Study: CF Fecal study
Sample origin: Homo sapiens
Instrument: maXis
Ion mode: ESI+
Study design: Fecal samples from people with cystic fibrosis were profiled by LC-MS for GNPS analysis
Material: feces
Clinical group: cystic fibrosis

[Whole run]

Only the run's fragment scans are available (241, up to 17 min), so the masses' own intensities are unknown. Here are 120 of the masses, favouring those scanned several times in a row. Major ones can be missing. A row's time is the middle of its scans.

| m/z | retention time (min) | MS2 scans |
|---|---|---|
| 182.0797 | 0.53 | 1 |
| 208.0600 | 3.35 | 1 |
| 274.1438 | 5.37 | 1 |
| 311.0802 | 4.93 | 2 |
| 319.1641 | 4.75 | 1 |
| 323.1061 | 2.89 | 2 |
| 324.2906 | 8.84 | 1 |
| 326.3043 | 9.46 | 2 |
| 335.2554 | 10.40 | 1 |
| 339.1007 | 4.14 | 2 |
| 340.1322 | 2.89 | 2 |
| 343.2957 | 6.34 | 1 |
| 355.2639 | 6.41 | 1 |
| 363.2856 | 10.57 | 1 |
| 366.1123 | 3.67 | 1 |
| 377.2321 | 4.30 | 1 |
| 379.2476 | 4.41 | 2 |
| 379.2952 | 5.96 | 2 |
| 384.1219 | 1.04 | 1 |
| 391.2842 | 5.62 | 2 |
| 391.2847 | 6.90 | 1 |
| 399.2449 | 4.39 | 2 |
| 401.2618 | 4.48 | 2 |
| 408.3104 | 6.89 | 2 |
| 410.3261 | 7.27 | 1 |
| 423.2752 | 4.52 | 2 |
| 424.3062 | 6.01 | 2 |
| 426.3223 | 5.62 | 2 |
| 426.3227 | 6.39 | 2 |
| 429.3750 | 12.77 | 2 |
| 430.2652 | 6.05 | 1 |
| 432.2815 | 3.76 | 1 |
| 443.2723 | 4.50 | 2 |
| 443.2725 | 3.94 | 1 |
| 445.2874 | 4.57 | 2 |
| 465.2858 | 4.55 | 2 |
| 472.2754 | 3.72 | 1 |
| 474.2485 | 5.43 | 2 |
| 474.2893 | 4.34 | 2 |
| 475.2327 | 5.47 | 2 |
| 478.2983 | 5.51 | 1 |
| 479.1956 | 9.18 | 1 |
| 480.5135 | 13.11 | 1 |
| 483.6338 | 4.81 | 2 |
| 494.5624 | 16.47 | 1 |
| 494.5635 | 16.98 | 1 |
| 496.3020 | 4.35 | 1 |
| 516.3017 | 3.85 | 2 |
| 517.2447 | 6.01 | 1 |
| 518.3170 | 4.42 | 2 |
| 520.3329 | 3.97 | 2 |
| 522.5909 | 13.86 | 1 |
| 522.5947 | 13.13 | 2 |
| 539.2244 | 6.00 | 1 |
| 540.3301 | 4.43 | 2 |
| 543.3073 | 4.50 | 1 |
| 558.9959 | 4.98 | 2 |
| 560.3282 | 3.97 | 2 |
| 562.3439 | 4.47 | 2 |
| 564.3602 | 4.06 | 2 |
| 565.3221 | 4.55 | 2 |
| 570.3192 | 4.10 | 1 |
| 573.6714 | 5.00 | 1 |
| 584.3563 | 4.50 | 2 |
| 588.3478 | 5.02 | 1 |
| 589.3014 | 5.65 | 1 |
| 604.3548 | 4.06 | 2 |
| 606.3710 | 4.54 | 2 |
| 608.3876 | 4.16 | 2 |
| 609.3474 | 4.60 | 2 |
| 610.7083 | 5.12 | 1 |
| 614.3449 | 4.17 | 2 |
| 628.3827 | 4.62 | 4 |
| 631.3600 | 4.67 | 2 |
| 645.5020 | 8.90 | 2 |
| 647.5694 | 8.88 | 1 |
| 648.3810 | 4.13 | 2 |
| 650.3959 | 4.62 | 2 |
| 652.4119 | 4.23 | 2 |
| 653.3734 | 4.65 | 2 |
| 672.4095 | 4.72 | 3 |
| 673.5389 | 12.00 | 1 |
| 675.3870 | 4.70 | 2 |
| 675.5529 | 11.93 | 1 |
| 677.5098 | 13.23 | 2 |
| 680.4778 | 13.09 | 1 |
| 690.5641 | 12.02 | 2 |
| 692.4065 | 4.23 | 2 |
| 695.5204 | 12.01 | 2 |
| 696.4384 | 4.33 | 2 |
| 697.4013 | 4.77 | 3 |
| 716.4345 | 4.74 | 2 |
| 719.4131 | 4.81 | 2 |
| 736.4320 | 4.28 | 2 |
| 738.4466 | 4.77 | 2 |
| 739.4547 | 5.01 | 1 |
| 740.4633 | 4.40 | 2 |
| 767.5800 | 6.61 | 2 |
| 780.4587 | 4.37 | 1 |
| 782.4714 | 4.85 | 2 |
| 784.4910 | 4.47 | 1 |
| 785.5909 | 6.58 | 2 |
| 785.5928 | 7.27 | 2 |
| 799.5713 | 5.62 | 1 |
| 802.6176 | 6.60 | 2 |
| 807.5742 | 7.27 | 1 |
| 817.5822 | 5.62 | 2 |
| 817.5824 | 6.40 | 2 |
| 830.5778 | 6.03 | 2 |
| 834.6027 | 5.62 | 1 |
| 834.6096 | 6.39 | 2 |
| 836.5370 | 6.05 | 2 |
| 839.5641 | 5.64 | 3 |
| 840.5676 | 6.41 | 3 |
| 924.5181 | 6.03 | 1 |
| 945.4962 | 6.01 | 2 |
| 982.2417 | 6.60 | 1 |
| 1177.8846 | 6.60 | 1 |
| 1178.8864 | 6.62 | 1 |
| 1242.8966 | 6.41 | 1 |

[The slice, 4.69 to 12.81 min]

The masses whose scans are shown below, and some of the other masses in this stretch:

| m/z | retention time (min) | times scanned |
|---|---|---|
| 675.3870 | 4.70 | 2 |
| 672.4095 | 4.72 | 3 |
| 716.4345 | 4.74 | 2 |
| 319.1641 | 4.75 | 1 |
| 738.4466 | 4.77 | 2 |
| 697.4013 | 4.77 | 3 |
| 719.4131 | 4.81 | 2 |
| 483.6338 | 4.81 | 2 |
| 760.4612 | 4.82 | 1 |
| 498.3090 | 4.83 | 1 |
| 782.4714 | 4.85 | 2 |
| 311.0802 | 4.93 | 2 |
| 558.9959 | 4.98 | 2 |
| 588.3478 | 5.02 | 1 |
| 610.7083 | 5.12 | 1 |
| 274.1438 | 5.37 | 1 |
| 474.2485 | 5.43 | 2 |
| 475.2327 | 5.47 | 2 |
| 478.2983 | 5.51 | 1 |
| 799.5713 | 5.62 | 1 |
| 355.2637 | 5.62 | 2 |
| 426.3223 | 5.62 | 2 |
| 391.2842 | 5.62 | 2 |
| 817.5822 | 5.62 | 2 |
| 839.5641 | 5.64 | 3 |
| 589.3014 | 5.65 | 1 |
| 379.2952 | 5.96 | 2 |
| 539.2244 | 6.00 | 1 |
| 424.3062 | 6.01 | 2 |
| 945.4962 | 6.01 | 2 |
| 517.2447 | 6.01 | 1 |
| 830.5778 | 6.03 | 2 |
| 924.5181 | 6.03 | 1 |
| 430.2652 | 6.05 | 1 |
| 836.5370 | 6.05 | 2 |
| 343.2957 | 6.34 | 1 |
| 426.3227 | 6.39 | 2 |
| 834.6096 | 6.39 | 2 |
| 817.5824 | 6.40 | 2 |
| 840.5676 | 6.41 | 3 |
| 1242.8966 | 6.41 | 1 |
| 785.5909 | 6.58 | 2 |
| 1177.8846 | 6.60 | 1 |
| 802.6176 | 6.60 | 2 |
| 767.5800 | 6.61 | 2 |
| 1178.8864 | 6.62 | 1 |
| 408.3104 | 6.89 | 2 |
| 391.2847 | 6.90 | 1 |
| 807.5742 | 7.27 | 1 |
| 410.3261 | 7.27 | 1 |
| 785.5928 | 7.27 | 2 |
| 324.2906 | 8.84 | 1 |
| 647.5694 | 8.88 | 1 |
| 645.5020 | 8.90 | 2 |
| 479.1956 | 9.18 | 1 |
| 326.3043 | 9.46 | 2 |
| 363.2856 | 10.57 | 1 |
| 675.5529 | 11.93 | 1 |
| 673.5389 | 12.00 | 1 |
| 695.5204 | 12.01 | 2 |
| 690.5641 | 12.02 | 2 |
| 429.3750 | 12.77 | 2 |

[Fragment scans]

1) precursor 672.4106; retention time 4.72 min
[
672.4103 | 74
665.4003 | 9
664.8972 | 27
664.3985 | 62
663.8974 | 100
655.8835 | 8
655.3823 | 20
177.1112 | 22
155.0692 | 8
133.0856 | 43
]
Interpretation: Neutral losses: NH3 to 655.3823.

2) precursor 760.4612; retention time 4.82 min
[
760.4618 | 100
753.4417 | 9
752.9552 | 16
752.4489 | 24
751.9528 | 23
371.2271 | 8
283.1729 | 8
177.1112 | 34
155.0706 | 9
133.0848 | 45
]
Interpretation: By mass alone: 155.0706 C8H11O3+.

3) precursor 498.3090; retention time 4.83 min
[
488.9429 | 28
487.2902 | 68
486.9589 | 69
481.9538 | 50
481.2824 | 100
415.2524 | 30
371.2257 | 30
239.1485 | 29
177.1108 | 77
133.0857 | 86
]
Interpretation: Tentative formulas, best first: C26H44NO8+ 0.17. Neutral losses: NH3 to 481.2824.

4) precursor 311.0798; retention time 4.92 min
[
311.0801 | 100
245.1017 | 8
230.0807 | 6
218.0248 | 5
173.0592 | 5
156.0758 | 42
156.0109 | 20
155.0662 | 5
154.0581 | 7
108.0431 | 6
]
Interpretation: [M+H]+ of C12H14N4O4S, probably Sulfadimethoxine, COc1cc(NS(=O)(=O)c2ccc(N)cc2)nc(OC)n1. Likely class: Benzene and substituted derivatives.
Ranked candidates for C12H14N4O4S [M+H]+: Sulfadimethoxine, COc1cc(NS(=O)(=O)c2ccc(N)cc2)nc(OC)n1 (77%) | sulphamoprine, COc1cc(OC)nc(NS(=O)(=O)c2ccc(N)cc2)n1 (9%) | Sulfadoxine, COc1ncnc(NS(=O)(=O)c2ccc(N)cc2)c1OC (5%) | not listed (9%)
Fragment ions: 156.0109: C6H6NO2S+ | 156.0758: C6H10N3O2+ | 218.0248: C9H6N4OS+• | 230.0807: C11H10N4O2+• | 245.1017: C12H13N4O2+ | 311.0801: C12H15N4O4S+ precursor

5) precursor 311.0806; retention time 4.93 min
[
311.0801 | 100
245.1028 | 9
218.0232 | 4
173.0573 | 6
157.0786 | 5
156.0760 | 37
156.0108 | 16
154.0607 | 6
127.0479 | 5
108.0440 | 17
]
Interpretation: [M+H]+ of C12H14N4O4S, probably Sulfadimethoxine, COc1cc(NS(=O)(=O)c2ccc(N)cc2)nc(OC)n1.
Ranked candidates for C12H14N4O4S [M+H]+: Sulfadimethoxine, COc1cc(NS(=O)(=O)c2ccc(N)cc2)nc(OC)n1 (78%) | sulphamoprine, COc1cc(OC)nc(NS(=O)(=O)c2ccc(N)cc2)n1 (9%) | Sulfadoxine, COc1ncnc(NS(=O)(=O)c2ccc(N)cc2)c1OC (5%) | not listed (8%)
Fragment ions: 108.0440: C6H6NO+ | 154.0607: C6H8N3O2+ | 156.0108: C6H6NO2S+ | 156.0760: C6H10N3O2+ | 173.0573: C9H7N3O+• | 218.0232: C6H8N3O4S+ | 245.1028: C12H13N4O2+ | 311.0801: C12H15N4O4S+ precursor

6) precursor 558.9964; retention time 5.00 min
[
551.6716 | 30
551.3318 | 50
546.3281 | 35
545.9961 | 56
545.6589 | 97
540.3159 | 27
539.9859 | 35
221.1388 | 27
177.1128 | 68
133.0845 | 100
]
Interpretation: No annotation.

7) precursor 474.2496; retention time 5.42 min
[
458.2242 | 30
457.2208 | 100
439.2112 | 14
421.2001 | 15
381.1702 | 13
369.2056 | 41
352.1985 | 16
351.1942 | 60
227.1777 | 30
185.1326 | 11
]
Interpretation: C26H36NO7+; most likely C26H32O7 as [M+NH4]+. No structure assigned.
Fragment ions: 185.1326: C14H17+ | 227.1777: C17H23+ | 351.1942: C23H27O3+ | 369.2056: C23H29O4+ | 381.1702: C23H25O5+ | 421.2001: C26H29O5+ | 439.2112: C26H31O6+ | 457.2208: C26H33O7+

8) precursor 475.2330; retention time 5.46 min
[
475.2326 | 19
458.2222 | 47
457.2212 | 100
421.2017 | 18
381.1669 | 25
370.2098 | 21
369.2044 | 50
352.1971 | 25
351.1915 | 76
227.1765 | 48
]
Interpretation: Best ion formula, uncertain: C26H35O8+. This scan alone may not settle the call. Some main peaks are unassigned, so the spectrum may be mixed.

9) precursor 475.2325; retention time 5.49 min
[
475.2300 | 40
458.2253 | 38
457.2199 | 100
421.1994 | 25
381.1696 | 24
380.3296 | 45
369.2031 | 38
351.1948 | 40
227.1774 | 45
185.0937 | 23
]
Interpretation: Best ion formula, uncertain: C26H35O8+.

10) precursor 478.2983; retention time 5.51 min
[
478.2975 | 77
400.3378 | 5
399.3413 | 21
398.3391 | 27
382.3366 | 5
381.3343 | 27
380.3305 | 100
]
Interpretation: Best ion formula, uncertain: C27H44NO4S+.
Fragment ions: 380.3305: C27H42N+ | 398.3391: C27H44NO+ | 478.2975: C27H44NO4S+ precursor

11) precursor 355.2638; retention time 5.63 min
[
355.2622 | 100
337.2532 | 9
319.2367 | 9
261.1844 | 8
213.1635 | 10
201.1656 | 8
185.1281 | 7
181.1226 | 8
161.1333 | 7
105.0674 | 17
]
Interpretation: The ion is C24H35O2+. Possibly formed in the source.

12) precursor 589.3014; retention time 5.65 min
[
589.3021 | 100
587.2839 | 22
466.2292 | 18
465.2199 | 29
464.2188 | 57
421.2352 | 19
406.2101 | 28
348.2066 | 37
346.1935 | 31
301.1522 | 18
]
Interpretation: C33H41N4O6+; most likely C33H40N4O6 as [M+H]+. No structure assigned. Likely class: Tetrapyrroles and derivatives.
Ranked candidates for C33H40N4O6 [M+H]+: CC=C1C(=CC2=NC(=Cc3[nH]c(CC4NC(=O)C(CC)=C4C)c(C)c3CCC(=O)O)C(CCC(=O)O)=C2C)NC(=O)C1C (in silico) (13%) | not listed (87%)
Fragment ions: 348.2066: C22H26N3O+ | 406.2101: C24H28N3O3+ | 465.2199: C30H29N2O3+ | 589.3021: C33H41N4O6+ precursor

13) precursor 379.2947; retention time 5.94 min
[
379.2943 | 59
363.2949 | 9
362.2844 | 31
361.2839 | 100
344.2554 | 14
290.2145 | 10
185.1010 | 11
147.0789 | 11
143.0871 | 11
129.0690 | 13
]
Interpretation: Neutral losses: H2O to 361.2839, H2O + NH3 to 344.2554.

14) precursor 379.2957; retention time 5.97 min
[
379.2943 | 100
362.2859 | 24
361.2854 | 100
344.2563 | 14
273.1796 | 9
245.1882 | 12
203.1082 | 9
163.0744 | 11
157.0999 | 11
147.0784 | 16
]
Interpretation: C22H39N2O3+; most likely C22H38N2O3 as [M+H]+. No structure assigned.
Fragment ions: 157.0999: C12H13+ | 163.0744: C10H11O2+ | 245.1882: C17H25O+ | 344.2563: C22H34NO2+ | 361.2854: C22H37N2O2+ | 379.2943: C22H39N2O3+ precursor

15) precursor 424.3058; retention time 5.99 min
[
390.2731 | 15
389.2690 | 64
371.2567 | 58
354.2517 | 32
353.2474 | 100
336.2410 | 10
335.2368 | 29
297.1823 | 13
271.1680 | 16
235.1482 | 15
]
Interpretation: Tentatively 7-Ketodeoxycholic acid, CC(CCC(=O)O)C1CCC2C3C(=O)CC4CC(O)CCC4(C)C3CC(O)C12C (C24H38O5, [M+NH4]+).
Ranked candidates for C24H38O5 [M+NH4]+: 7-Ketodeoxycholic acid, CC(CCC(=O)O)C1CCC2C3C(=O)CC4CC(O)CCC4(C)C3CC(O)C12C (65%) | not listed (35%)
Fragment ions: 335.2368: C24H31O+ | 353.2474: C24H33O2+ | 371.2567: C24H35O3+ | 389.2690: C24H37O4+

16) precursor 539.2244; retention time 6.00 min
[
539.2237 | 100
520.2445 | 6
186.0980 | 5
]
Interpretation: The ion is C28H36NaO9+. Another ion of the same compound would help confirm this.

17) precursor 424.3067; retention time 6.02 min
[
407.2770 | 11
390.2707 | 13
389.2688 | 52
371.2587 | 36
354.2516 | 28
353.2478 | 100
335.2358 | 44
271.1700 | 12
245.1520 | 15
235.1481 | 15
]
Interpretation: Likely 3-alpha-7-beta-12-keto, CC(CCC(=O)O)C1CCC2C3C(O)CC4CC(O)CCC4(C)C3CC(=O)C12C or a close isomer (C24H38O5, [M+NH4]+). Likely class: Steroids and steroid derivatives.
Ranked candidates for C24H38O5 [M+NH4]+: 3-alpha-7-beta-12-keto, CC(CCC(=O)O)C1CCC2C3C(O)CC4CC(O)CCC4(C)C3CC(=O)C12C (48%) | 3alpha,12beta-Dihydroxy-11-oxo-5beta-cholan-24-oic Acid, CC(CCC(=O)O)C1CCC2C3CCC4CC(O)CCC4(C)C3C(=O)C(O)C12C (3%) | not listed (49%)
Fragment ions: 335.2358: C24H31O+ | 353.2478: C24H33O2+ | 371.2587: C24H35O3+ | 389.2688: C24H37O4+ | 407.2770: C24H39O5+

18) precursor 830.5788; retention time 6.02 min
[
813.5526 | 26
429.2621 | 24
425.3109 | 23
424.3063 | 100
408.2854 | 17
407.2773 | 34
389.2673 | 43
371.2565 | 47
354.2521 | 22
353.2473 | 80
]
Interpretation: Comes out with scan 17, and together they fit one molecule, C24H38O5, as [M+NH4]+ there and [2M+NH4]+ here. Likely 3-alpha-7-beta-12-keto, CC(CCC(=O)O)C1CCC2C3C(O)CC4CC(O)CCC4(C)C3CC(=O)C12C or a close isomer (C24H38O5, [2M+NH4]+). Likely class: Steroids and steroid derivatives. Another ion of the same compound would help confirm this.
Fragment ions: 353.2473: C24H33O2+ | 371.2565: C24H35O3+ | 389.2673: C24H37O4+ | 407.2773: C24H39O5+ | 408.2854: C24H40O5+• | 424.3063: C24H42NO5+ | 429.2621: C26H37O5+ | 813.5526: C48H77O10+

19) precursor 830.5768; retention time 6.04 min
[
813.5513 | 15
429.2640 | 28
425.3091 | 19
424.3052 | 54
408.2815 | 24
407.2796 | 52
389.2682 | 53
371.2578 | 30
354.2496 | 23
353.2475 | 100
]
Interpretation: Elutes with scan 17, and together they fit one molecule, C24H38O5, as [M+NH4]+ there and [2M+NH4]+ here. Likely 3-alpha-7-beta-12-keto, CC(CCC(=O)O)C1CCC2C3C(O)CC4CC(O)CCC4(C)C3CC(=O)C12C or a close isomer (C24H38O5, [2M+NH4]+). Another ion of the same compound would help confirm this.
Fragment ions: 353.2475: C24H33O2+ | 371.2578: C24H35O3+ | 389.2682: C24H37O4+ | 407.2796: C24H39O5+ | 424.3052: C24H42NO5+ | 429.2640: C26H37O5+ | 813.5513: C48H77O10+

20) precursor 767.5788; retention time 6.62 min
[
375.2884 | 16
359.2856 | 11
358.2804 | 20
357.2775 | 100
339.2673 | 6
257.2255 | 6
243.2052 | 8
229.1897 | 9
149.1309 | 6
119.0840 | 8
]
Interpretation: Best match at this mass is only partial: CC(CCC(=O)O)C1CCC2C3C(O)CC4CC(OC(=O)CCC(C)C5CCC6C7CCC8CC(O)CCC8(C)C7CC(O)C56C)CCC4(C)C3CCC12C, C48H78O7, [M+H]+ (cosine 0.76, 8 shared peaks).

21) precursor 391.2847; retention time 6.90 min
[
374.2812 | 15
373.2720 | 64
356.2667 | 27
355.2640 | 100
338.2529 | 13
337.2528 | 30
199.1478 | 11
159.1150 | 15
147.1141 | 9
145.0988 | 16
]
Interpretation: Likely cholic acid, CC(CCC(=O)O)C1CCC2C3C(O)CC4CC(O)CCC4(C)C3CC(O)C12C or a close isomer (C24H40O5, [M+H-H2O]+).
Ranked candidates: cholic acid, CC(CCC(=O)O)C1CCC2C3C(O)CC4CC(O)CCC4(C)C3CC(O)C12C as [M+H-H2O]+ (18%) | CC(CCC(=O)O)C1CCC2C3CCC4CC(O)CCC4(C)C34OC4CC12C as [M+H]+ (4%) | 3beta-Hydroxy-11-oxo-5beta-cholan-24-oic Acid, CC(CCC(=O)O)C1CCC2C3CCC4CC(O)CCC4(C)C3C(=O)CC12C as [M+H]+ (4%) | CC(CCC(=O)O)C1CCC2C3C(O)CC4CC(O)CCC4(C)C3C(O)CC12C as [M+H-H2O]+ (4%) | 3alpha,12alpha,15alpha-Trihydroxy-5beta-cholan-24-oic Acid, CC(CCC(=O)O)C1CC(O)C2C3CCC4CC(O)CCC4(C)C3CC(O)C12C as [M+H-H2O]+ (4%) | not listed (66%)
Fragment ions: 199.1478: C15H19+ | 337.2528: C24H33O+ | 355.2640: C24H35O2+ | 373.2720: C24H37O3+ | 374.2812: C24H38O3+•

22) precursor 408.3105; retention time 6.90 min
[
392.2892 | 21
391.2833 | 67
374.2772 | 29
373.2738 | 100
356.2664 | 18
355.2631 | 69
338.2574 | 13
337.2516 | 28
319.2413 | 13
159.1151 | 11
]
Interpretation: Likely 3a,7k-chenodeoxy-cholic-acid, CC(CCC(=O)O)C1CCC2C3C(=O)CC4CC(O)CCC4(C)C3CCC12C or a close isomer (C24H38O4, [M+NH4]+). Likely class: Steroids and steroid derivatives.
Ranked candidates for C24H38O4 [M+NH4]+: 3a,7k-chenodeoxy-cholic-acid, CC(CCC(=O)O)C1CCC2C3C(=O)CC4CC(O)CCC4(C)C3CCC12C (47%) | CC(CCC(=O)O)C1CCC2C3CC(=O)C4CC(O)CCC4(C)C3CCC12C (16%) | 3beta-Hydroxy-11-oxo-5beta-cholan-24-oic Acid, CC(CCC(=O)O)C1CCC2C3CCC4CC(O)CCC4(C)C3C(=O)CC12C (15%) | 12alpha-hydroxy-3-oxo-5beta-cholan-24-oate, CC(CCC(=O)O)C1CCC2C3CCC4CC(=O)CCC4(C)C3CC(O)C12C (8%) | not listed (14%)
Fragment ions: 319.2413: C24H31+ | 337.2516: C24H33O+ | 355.2631: C24H35O2+ | 373.2738: C24H37O3+ | 391.2833: C24H39O4+

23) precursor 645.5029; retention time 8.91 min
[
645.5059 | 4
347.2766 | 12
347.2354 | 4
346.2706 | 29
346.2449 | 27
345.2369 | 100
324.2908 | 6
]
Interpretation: Tentative formulas, best first: C35H69N2O8+ 0.12.

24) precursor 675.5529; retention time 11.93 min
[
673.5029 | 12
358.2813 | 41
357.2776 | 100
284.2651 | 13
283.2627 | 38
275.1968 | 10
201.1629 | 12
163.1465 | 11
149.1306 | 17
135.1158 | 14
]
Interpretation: C42H75O6+; most likely C42H74O6 as [M+H]+. No structure assigned.
Ranked candidates for C42H74O6 [M+H]+: CCCCCCC(O)CCCCCCCCCCC(=O)OC1CCC2(C)C(CCC3C2CC(O)C2(C)C(C(C)CCC(=O)O)CCC32)C1 (in silico) (8%) | CCCCCCC(O)CCCCCCCCCCC(=O)OC1CCC2(C)C(C1)CC(O)C1C2CCC2(C)C(C(C)CCC(=O)O)CCC12 (in silico) (6%) | not listed (86%)
Fragment ions: 135.1158: C10H15+ | 201.1629: C15H21+ | 283.2627: C18H35O2+ | 357.2776: C24H37O2+

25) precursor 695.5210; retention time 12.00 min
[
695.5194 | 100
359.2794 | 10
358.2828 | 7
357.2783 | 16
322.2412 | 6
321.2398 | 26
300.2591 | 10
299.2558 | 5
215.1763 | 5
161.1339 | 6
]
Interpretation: [M+Na]+ of C42H72O6; a weak lead is CCCCCCCCC=CCCCCCCCC(=O)OC1CCC2(C)C(C1)CC(O)C1C2CC(O)C2(C)C(C(C)CCC(=O)O)CCC12 or something close to it. Another ion of the same compound would help confirm this.
Fragment ions: 299.2558: C18H35O3+ | 359.2794: C20H39O5+ | 695.5194: C42H72NaO6+ precursor

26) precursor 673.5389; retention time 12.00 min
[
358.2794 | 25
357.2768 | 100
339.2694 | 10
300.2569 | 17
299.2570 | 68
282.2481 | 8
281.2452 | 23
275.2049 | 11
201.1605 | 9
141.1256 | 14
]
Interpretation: Elutes with scan 25, and the two masses fit one molecule, C42H72O6, as [M+Na]+ there and [M+H]+ here. [M+H]+ of C42H72O6; a weak lead is CCCCCCCCC=CCCCCCCCC(=O)OC1CCC2(C)C(C1)CC(O)C1C2CC(O)C2(C)C(C(C)CCC(=O)O)CCC12 or something close to it.
Fragment ions: 281.2452: C18H33O2+ | 299.2570: C18H35O3+ | 339.2694: C24H35O+ | 357.2768: C24H37O2+

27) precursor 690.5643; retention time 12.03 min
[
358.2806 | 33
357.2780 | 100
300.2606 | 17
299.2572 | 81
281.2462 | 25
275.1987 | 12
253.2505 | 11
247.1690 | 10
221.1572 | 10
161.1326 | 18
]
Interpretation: Appears at about the same time as scan 25, and together they fit one molecule, C42H72O6, as [M+Na]+ there and [M+NH4]+ here. Going by this scan only: By mass alone: 161.1326 C12H17+.

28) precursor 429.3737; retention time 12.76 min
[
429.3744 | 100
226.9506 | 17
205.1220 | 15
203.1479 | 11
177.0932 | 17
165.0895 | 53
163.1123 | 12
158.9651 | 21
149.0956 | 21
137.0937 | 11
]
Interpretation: The ion is C29H49O2+.

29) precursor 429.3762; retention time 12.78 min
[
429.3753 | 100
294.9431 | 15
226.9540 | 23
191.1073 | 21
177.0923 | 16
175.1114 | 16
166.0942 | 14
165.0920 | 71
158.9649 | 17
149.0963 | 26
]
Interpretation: The ion is C29H49O2+. This scan alone may not settle the call.
Fragment ions: 149.0963: C10H13O+ | 165.0920: C10H13O2+ | 175.1114: C12H15O+ | 191.1073: C12H15O2+ | 429.3753: C29H49O2+ precursor

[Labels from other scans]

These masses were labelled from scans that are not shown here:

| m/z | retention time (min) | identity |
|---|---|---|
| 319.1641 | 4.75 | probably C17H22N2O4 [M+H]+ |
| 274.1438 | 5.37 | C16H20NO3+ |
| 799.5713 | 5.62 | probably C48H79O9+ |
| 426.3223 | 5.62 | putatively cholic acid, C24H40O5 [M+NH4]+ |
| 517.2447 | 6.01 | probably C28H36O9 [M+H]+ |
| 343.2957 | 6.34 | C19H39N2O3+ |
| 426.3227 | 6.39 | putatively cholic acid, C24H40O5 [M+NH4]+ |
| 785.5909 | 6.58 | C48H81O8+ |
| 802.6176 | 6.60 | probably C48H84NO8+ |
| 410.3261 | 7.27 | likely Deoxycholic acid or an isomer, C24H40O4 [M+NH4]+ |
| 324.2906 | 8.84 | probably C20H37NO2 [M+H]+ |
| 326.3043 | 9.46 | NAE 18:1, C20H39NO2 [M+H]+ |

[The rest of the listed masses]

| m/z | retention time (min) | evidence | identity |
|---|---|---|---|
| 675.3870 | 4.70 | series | likely an ethoxylated polymer, one of a series 44.026 Da apart in neutral mass |
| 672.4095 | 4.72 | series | likely an ethoxylated polymer, one of a series 44.026 Da apart in neutral mass |
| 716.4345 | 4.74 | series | likely an ethoxylated polymer, one of a series 44.026 Da apart in neutral mass |
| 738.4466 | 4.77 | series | likely an ethoxylated polymer, one of a series 44.026 Da apart in neutral mass |
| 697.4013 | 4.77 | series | likely an ethoxylated polymer, one of a series 44.026 Da apart in neutral mass |
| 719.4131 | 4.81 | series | likely an ethoxylated polymer, one of a series 44.026 Da apart in neutral mass |
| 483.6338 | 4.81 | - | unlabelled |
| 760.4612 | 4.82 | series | likely an ethoxylated polymer, one of a series 44.026 Da apart in neutral mass |
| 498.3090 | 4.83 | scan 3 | unlabelled |
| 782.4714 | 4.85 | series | likely an ethoxylated polymer, one of a series 44.026 Da apart in neutral mass |
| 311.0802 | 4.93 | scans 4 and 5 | likely Sulfadimethoxine, C12H14N4O4S [M+H]+, often an added standard |
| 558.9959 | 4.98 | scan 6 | unlabelled |
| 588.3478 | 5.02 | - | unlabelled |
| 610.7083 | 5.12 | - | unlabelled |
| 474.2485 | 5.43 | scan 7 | probably C26H32O7 [M+NH4]+ |
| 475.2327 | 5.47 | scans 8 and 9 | tentatively C26H35O8+ (the spectrum may be mixed) |
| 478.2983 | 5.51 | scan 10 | tentatively C27H44NO4S+ |
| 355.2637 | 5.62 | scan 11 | probably C24H35O2+ |
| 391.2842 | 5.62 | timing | probably [M+H-H2O]+ of the molecule that gives 426.3223 (putatively cholic acid) |
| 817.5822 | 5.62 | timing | probably [2M+H]+ of the molecule that gives 426.3223 (putatively cholic acid) |
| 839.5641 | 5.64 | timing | probably [2M+Na]+ of the molecule that gives 426.3223 (putatively cholic acid) |
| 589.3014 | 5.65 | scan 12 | probably C33H40N4O6 [M+H]+ |
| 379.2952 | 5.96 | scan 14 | probably C22H38N2O3 [M+H]+ |
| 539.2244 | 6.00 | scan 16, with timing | probably [M+Na]+ of the molecule that gives 517.2447 (C28H36O9) |
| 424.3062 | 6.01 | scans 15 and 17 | likely 3-alpha-7-beta-12-keto or an isomer, C24H38O5 [M+NH4]+ |
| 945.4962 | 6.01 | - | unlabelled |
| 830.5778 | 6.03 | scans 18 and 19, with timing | probably [2M+NH4]+ of the molecule that gives 424.3062 (likely 3-alpha-7-beta-12-keto or an isomer) |
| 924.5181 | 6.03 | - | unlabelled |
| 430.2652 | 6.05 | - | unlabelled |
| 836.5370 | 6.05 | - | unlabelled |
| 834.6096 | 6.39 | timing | probably [2M+NH4]+ of the molecule that gives 426.3227 (putatively cholic acid) |
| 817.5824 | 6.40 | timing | probably [2M+H]+ of the molecule that gives 426.3227 (putatively cholic acid) |
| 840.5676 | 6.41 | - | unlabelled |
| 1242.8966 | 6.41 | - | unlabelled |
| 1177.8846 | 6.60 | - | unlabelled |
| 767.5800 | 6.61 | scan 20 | unlabelled |
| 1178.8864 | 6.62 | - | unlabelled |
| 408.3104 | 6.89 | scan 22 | likely 3a,7k-chenodeoxy-cholic-acid or an isomer, C24H38O4 [M+NH4]+ |
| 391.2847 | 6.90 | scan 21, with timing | likely cholic acid or an isomer, C24H40O5 [M+H-H2O]+, though it may just be [M+H]+ of the molecule that gives 408.3104 (likely 3a,7k-chenodeoxy-cholic-acid or an isomer) |
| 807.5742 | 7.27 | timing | probably [2M+Na]+ of the molecule that gives 410.3261 (likely Deoxycholic acid or an isomer) |
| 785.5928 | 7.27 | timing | probably [2M+H]+ of the molecule that gives 410.3261 (likely Deoxycholic acid or an isomer) |
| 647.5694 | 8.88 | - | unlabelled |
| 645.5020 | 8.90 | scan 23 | unlabelled |
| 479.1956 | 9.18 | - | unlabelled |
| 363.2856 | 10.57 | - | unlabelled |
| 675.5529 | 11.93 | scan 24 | probably C42H74O6 [M+H]+ |
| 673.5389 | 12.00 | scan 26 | tentatively CCCCCCCCC=CCCCCCCCC(=O)OC1CCC2(C)C(C1)CC(O)C1C2CC(O)C2(C)C(C(C)CCC(=O)O)CCC12 or an isomer, C42H72O6 [M+H]+ |
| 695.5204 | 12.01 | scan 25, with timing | probably [M+Na]+ of the molecule that gives 673.5389 (C42H72O6) |
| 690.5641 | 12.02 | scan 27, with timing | probably [M+NH4]+ of the molecule that gives 673.5389 (C42H72O6) |
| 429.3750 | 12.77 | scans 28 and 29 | probably C29H49O2+ |

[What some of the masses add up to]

- At 5.62 min, 4 masses probably come from one molecule, putatively cholic acid (C24H40O5): 426.3223 [M+NH4]+, 391.2842 [M+H-H2O]+, 817.5822 [2M+H]+ and 839.5641 [2M+Na]+.
- At 6.01 min, 2 masses probably come from one molecule, likely 3-alpha-7-beta-12-keto or an isomer (C24H38O5): 424.3062 [M+NH4]+ and 830.5778 [2M+NH4]+.
- At 6.01 min, 2 masses probably come from one molecule, C28H36O9: 517.2447 [M+H]+ and 539.2244 [M+Na]+.
- At 6.39 min, 3 masses probably come from one molecule, putatively cholic acid (C24H40O5): 426.3227 [M+NH4]+, 817.5824 [2M+H]+ and 834.6096 [2M+NH4]+.
- At 7.27 min, 3 masses probably come from one molecule, likely Deoxycholic acid or an isomer (C24H40O4): 410.3261 [M+NH4]+, 785.5928 [2M+H]+ and 807.5742 [2M+Na]+.
- At 12.00 min, 3 masses probably come from one molecule, tentatively CCCCCCCCC=CCCCCCCCC(=O)OC1CCC2(C)C(C1)CC(O)C1C2CC(O)C2(C)C(C(C)CCC(=O)O)CCC12 or an isomer (C42H72O6): 673.5389 [M+H]+, 695.5204 [M+Na]+ and 690.5641 [M+NH4]+.